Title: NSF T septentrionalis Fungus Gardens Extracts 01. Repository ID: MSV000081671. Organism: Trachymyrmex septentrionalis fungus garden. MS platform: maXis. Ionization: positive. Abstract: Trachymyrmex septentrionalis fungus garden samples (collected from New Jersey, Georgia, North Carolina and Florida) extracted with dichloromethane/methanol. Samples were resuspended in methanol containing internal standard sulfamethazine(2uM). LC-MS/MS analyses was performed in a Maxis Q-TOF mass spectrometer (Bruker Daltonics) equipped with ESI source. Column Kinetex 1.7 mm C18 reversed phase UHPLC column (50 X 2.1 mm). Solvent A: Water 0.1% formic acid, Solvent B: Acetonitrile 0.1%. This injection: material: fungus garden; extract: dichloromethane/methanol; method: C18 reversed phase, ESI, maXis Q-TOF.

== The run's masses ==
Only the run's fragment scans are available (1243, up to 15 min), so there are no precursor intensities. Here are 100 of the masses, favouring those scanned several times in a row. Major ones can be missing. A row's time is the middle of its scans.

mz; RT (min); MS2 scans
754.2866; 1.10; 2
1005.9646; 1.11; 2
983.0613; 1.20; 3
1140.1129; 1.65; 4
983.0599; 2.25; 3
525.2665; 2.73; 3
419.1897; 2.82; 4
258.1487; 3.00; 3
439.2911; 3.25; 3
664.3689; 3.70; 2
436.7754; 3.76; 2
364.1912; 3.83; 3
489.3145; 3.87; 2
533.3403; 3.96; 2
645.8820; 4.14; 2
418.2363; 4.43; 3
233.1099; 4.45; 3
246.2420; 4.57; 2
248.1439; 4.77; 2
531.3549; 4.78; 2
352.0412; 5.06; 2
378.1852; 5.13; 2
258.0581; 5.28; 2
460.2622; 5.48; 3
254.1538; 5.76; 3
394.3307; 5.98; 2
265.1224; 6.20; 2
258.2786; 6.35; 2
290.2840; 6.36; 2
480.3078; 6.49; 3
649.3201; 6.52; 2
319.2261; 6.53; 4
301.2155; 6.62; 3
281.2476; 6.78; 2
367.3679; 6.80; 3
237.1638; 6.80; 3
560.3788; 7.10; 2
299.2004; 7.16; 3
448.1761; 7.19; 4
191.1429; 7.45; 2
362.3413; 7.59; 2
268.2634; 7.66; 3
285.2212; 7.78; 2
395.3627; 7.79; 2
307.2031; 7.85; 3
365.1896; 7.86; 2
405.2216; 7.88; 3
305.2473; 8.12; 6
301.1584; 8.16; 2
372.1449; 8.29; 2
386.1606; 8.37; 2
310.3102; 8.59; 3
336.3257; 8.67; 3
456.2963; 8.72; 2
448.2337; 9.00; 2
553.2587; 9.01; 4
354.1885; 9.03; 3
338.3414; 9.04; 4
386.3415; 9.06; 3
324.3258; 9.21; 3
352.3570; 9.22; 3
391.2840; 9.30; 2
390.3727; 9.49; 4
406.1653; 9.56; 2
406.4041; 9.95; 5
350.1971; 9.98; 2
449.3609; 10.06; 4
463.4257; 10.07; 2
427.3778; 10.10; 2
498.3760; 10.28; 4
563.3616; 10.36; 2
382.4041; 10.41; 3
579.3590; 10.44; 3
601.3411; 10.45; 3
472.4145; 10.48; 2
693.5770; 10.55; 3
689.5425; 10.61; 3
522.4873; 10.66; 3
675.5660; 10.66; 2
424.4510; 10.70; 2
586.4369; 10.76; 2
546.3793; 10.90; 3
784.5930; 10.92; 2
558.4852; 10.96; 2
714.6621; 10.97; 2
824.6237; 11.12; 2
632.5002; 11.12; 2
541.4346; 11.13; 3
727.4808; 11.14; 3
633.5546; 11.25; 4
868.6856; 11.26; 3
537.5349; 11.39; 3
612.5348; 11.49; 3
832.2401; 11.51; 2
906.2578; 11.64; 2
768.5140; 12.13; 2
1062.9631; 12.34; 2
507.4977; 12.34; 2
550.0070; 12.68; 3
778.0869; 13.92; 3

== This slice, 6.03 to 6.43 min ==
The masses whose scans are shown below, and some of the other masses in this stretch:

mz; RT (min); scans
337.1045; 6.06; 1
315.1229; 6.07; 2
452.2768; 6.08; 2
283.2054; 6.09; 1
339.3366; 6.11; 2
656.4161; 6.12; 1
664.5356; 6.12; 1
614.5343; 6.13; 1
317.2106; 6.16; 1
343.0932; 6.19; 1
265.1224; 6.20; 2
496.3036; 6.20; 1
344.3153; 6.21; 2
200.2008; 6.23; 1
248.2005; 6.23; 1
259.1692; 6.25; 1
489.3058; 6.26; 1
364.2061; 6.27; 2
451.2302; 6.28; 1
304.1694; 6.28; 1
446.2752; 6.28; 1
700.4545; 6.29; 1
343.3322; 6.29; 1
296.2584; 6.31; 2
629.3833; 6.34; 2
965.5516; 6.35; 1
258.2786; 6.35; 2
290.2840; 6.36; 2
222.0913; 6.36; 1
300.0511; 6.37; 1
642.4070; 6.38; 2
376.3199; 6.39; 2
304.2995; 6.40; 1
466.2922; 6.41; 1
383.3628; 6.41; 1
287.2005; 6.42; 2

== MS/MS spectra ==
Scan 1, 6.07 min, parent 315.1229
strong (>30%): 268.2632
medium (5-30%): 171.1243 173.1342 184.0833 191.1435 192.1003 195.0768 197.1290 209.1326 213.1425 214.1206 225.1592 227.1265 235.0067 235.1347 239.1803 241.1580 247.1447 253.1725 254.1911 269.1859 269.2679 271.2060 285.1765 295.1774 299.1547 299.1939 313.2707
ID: Best ion formula, uncertain: C18H19O5+. This scan alone may not settle the call. Much of the strong signal is not assigned to this ion.

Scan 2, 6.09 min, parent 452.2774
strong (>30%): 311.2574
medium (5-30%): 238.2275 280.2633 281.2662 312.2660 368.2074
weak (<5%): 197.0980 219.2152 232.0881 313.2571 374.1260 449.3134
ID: Level 3: LPE 16:1 | C21H42NO7P | [M+H]+.
Annotated peaks: 280.2633: C18H34NO+; 311.2574: C19H35O3+

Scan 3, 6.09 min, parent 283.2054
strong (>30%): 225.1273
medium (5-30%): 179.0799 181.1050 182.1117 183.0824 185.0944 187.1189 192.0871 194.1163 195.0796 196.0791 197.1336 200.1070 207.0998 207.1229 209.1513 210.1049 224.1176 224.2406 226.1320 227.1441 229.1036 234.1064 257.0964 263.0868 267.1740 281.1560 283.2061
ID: Best ion formula, uncertain: C20H27O+.

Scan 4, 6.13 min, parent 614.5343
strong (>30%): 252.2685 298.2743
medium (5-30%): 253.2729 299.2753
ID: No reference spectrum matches. Ranked ion formulas (unconfirmed): C36H72NO6+ 0.88. Top candidate: [M+NH4]+ of C36H68O6. Assuming C36H72NO6+: assigned product ions: 298.2743 C18H36NO2+, 252.2685 C17H34N+.

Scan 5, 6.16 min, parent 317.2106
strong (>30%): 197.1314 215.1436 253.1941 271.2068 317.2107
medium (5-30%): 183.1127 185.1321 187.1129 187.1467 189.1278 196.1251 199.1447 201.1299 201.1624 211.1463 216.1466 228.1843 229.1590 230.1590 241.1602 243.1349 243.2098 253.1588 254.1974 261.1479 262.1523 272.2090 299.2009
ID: Ion formula C20H29O3+; adduct and structure open.
Possible structures for C20H28O3 [M+H]+ (probability): 7-oxo-13-epi-pimara-8,15-dien-18-oic acid, C=CC1(C)CCC2=C(C1)C(=O)CC1C(C)(C(=O)O)CCCC21C: 0.10; something else: 0.90
Annotated peaks: 185.1321: C14H17+; 189.1278: C13H17O+; 196.1251: C15H16+•; 197.1314: C15H17+; 215.1436: C15H19O+; 229.1590: C16H21O+ (loss of C4H8O2); 243.2098: C18H27+ (loss of C2H2O3); 253.1588: C18H21O+; 253.1941: C19H25+ (loss of CH2O2 + H2O); 261.1479: C16H21O3+ (loss of C4H8); 299.2009: C20H27O2+ (loss of H2O); 317.2107: precursor

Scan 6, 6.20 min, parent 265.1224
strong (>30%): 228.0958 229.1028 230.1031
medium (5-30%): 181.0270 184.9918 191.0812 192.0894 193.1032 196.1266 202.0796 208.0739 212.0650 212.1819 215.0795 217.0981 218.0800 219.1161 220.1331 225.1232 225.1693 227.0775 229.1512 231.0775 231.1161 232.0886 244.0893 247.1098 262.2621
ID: Best ion formula, uncertain: C18H17O2+.

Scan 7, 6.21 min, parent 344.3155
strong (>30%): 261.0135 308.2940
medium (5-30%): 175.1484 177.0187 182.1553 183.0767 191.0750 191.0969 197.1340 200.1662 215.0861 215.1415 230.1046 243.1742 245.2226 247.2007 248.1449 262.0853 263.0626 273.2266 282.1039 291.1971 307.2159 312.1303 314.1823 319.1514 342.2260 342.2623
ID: Ion formula C20H42NO3+; adduct and structure open. Much of the strong signal is not assigned to this ion.

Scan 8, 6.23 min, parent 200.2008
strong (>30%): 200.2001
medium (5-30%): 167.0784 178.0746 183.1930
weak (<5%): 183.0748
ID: Best ion formula, uncertain: C12H26NO+.

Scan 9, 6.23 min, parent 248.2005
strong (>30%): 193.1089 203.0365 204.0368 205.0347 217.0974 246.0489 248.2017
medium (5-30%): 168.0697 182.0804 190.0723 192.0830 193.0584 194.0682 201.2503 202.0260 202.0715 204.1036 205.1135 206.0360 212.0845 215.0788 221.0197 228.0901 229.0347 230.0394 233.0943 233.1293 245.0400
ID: Best ion formula, uncertain: C16H26NO+. Much of the strong signal is not assigned to this ion.

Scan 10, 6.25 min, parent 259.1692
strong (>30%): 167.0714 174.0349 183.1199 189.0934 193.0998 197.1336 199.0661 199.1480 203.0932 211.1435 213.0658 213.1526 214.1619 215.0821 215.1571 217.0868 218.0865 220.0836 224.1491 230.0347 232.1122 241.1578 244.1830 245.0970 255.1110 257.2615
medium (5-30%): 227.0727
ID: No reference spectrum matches. No confident formula. Precursor loses H2O to 241.1578, C2H4O2 to 199.1480.

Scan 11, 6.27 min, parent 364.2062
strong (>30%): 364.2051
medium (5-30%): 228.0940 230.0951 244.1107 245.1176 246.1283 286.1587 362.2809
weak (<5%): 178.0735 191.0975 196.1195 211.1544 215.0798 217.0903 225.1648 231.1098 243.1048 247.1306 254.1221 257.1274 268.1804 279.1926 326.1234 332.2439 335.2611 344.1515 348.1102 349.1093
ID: Best ion formula, uncertain: C27H26N+.
Possible structures for C27H25N [M+H]+ (probability): 2-[3-[3-(4-phenylbutyl)phenyl]phenyl]pyridine, c1ccc(CCCCc2cccc(-c3cccc(-c4ccccn4)c3)c2)cc1: 0.20; C=CCC=CC1=C(C)C(c2ccccc2)(c2ccccc2)c2c(N)cccc21: 0.10; something else: 0.70
Annotated peaks: 228.0940: C18H12+•; 230.0951: C17H12N+; 243.1048: C18H13N+•; 244.1107: C18H14N+; 246.1283: C18H16N+; 286.1587: C21H20N+ (loss of C6H6); 364.2051: precursor

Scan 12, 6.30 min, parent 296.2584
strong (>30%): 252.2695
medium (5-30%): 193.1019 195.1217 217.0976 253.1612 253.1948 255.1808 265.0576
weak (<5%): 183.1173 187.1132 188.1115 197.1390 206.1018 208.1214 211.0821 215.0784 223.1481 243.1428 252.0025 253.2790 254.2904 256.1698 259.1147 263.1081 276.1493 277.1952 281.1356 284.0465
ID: Ion formula C18H34NO2+; adduct and structure open.
Annotated peaks: 252.2695: C17H34N+ (loss of CO2)

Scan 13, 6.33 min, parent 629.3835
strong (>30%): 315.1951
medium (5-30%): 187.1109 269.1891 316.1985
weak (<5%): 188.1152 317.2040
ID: Ion formula C40H53O6+; adduct and structure open. Likely class: Prenol lipids.
Annotated peaks: 187.1109: C13H15O+; 269.1891: C19H25O+; 315.1951: C20H27O3+

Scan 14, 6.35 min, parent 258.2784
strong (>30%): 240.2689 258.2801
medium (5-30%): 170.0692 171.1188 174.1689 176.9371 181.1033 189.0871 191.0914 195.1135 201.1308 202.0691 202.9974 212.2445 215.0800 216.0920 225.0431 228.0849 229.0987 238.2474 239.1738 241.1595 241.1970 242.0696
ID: Best ion formula, uncertain: C16H36NO+. Much of the strong signal is not assigned to this ion.

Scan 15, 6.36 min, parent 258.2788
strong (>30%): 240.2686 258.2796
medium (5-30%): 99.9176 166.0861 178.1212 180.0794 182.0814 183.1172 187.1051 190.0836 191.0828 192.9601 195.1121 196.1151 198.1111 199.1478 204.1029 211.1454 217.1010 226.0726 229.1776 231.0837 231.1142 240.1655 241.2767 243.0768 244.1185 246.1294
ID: Ion formula C16H36NO+; adduct and structure open.

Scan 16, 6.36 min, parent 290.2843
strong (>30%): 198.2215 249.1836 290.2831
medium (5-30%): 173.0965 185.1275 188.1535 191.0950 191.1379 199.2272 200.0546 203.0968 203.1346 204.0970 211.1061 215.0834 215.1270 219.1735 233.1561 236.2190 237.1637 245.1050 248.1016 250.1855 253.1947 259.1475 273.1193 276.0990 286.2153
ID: Best ion formula, uncertain: C20H36N+. Much of the strong signal is not assigned to this ion.

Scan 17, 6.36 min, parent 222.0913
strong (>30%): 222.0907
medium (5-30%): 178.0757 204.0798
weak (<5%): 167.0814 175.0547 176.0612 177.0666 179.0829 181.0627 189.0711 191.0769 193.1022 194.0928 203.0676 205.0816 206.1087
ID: C15H12NO+; most likely C15H11NO as [M+H]+. No structure assigned.
Annotated peaks: 204.0798: C15H10N+ (loss of H2O); 222.0907: precursor

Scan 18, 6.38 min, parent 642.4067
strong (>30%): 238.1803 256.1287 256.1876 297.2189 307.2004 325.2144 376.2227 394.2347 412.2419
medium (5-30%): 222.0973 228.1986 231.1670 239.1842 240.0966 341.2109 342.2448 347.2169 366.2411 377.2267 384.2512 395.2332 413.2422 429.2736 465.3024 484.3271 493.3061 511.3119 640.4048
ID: Tentatively Stephensiolide D, CCCCCCCCCC(=O)NC1C(=O)NC(CO)C(=O)NC(CO)C(=O)NC(C(C)C)C(=O)NC(C(C)CC)C(=O)OC1C or a related isomer (C31H55N5O9, [M+H]+).
Possible structures for C31H55N5O9 [M+H]+ (probability): Stephensiolide D, CCCCCCCCCC(=O)NC1C(=O)NC(CO)C(=O)NC(CO)C(=O)NC(C(C)C)C(=O)NC(C(C)CC)C(=O)OC1C: 0.35; something else: 0.65
Annotated peaks: 238.1803: C14H24NO2+; 240.0966: C10H14N3O4+; 256.1287: C11H18N3O4+; 297.2189: C19H27N3+•; 307.2004: C17H27N2O3+; 341.2109: C22H29O3+; 347.2169: C16H31N2O6+; 366.2411: C21H34O5+•; 376.2227: C20H30N3O4+; 384.2512: C21H36O6+•; 413.2422: C21H35NO7+•; 429.2736: C22H39NO7+•; 484.3271: C26H46NO7+; 493.3061: C30H41N2O4+; 511.3119: C25H43N4O7+

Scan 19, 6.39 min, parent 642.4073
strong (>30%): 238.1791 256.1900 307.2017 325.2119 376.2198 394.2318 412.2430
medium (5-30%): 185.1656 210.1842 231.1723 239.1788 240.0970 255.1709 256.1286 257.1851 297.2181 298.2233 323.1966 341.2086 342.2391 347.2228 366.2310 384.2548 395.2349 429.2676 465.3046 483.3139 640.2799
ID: Tentatively Stephensiolide D, CCCCCCCCCC(=O)NC1C(=O)NC(CO)C(=O)NC(CO)C(=O)NC(C(C)C)C(=O)NC(C(C)CC)C(=O)OC1C or a related isomer (C31H55N5O9, [M+H]+).
Possible structures for C31H55N5O9 [M+H]+ (probability): Stephensiolide D, CCCCCCCCCC(=O)NC1C(=O)NC(CO)C(=O)NC(CO)C(=O)NC(C(C)C)C(=O)NC(C(C)CC)C(=O)OC1C: 0.35; something else: 0.65
Annotated peaks: 185.1656: C10H21N2O+; 210.1842: C13H24NO+; 231.1723: C14H21N3+•; 238.1791: C14H24NO2+; 239.1788: C18H23+; 240.0970: C10H14N3O4+; 255.1709: C13H23N2O3+; 256.1286: C11H18N3O4+; 256.1900: C14H26NO3+; 257.1851: C13H25N2O3+; 297.2181: C16H29N2O3+; 298.2233: C14H28N5O2+; 307.2017: C17H27N2O3+; 323.1966: C17H27N2O4+; 325.2119: C17H29N2O4+; 341.2086: C20H27N3O2+•; 342.2391: C17H32N3O4+; 394.2318: C20H32N3O5+; 412.2430: C20H34N3O6+

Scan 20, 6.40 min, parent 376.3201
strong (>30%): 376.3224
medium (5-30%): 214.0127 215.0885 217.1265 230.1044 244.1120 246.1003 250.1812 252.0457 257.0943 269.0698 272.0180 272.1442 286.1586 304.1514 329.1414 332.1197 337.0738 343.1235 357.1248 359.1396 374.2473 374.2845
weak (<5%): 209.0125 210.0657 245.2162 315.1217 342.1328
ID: Best ion formula, uncertain: C24H42NO2+.

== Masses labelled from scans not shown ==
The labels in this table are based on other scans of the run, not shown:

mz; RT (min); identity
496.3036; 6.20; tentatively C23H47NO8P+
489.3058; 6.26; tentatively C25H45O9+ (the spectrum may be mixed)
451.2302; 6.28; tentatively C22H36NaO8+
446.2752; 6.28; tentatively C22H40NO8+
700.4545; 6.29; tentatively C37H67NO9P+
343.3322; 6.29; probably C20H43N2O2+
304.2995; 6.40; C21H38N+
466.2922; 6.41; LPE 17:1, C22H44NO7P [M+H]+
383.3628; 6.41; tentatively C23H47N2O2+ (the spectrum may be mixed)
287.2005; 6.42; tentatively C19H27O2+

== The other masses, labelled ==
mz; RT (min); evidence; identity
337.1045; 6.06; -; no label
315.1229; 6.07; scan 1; tentatively C18H19O5+ (the spectrum may be mixed)
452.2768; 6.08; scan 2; LPE 16:1, C21H42NO7P [M+H]+
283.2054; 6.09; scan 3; tentatively C20H27O+
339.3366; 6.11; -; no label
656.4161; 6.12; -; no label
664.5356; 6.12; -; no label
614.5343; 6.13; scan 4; no label
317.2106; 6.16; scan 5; C20H29O3+
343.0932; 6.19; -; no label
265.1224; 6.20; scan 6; tentatively C18H17O2+
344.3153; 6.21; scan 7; probably C20H42NO3+ (the spectrum may be mixed)
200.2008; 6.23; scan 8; tentatively C12H26NO+
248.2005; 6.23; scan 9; tentatively C16H26NO+ (the spectrum may be mixed)
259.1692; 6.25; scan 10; no label
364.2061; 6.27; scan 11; tentatively C27H26N+
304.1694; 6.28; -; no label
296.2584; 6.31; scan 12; C18H34NO2+
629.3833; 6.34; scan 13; C40H53O6+
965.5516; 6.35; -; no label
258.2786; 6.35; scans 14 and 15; tentatively C16H36NO+ (the spectrum may be mixed)
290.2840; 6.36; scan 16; tentatively C20H36N+ (the spectrum may be mixed)
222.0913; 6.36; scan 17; probably C15H11NO [M+H]+
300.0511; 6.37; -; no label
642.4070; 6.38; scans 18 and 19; tentatively Stephensiolide D or an isomer, C31H55N5O9 [M+H]+
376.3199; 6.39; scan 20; tentatively C24H42NO2+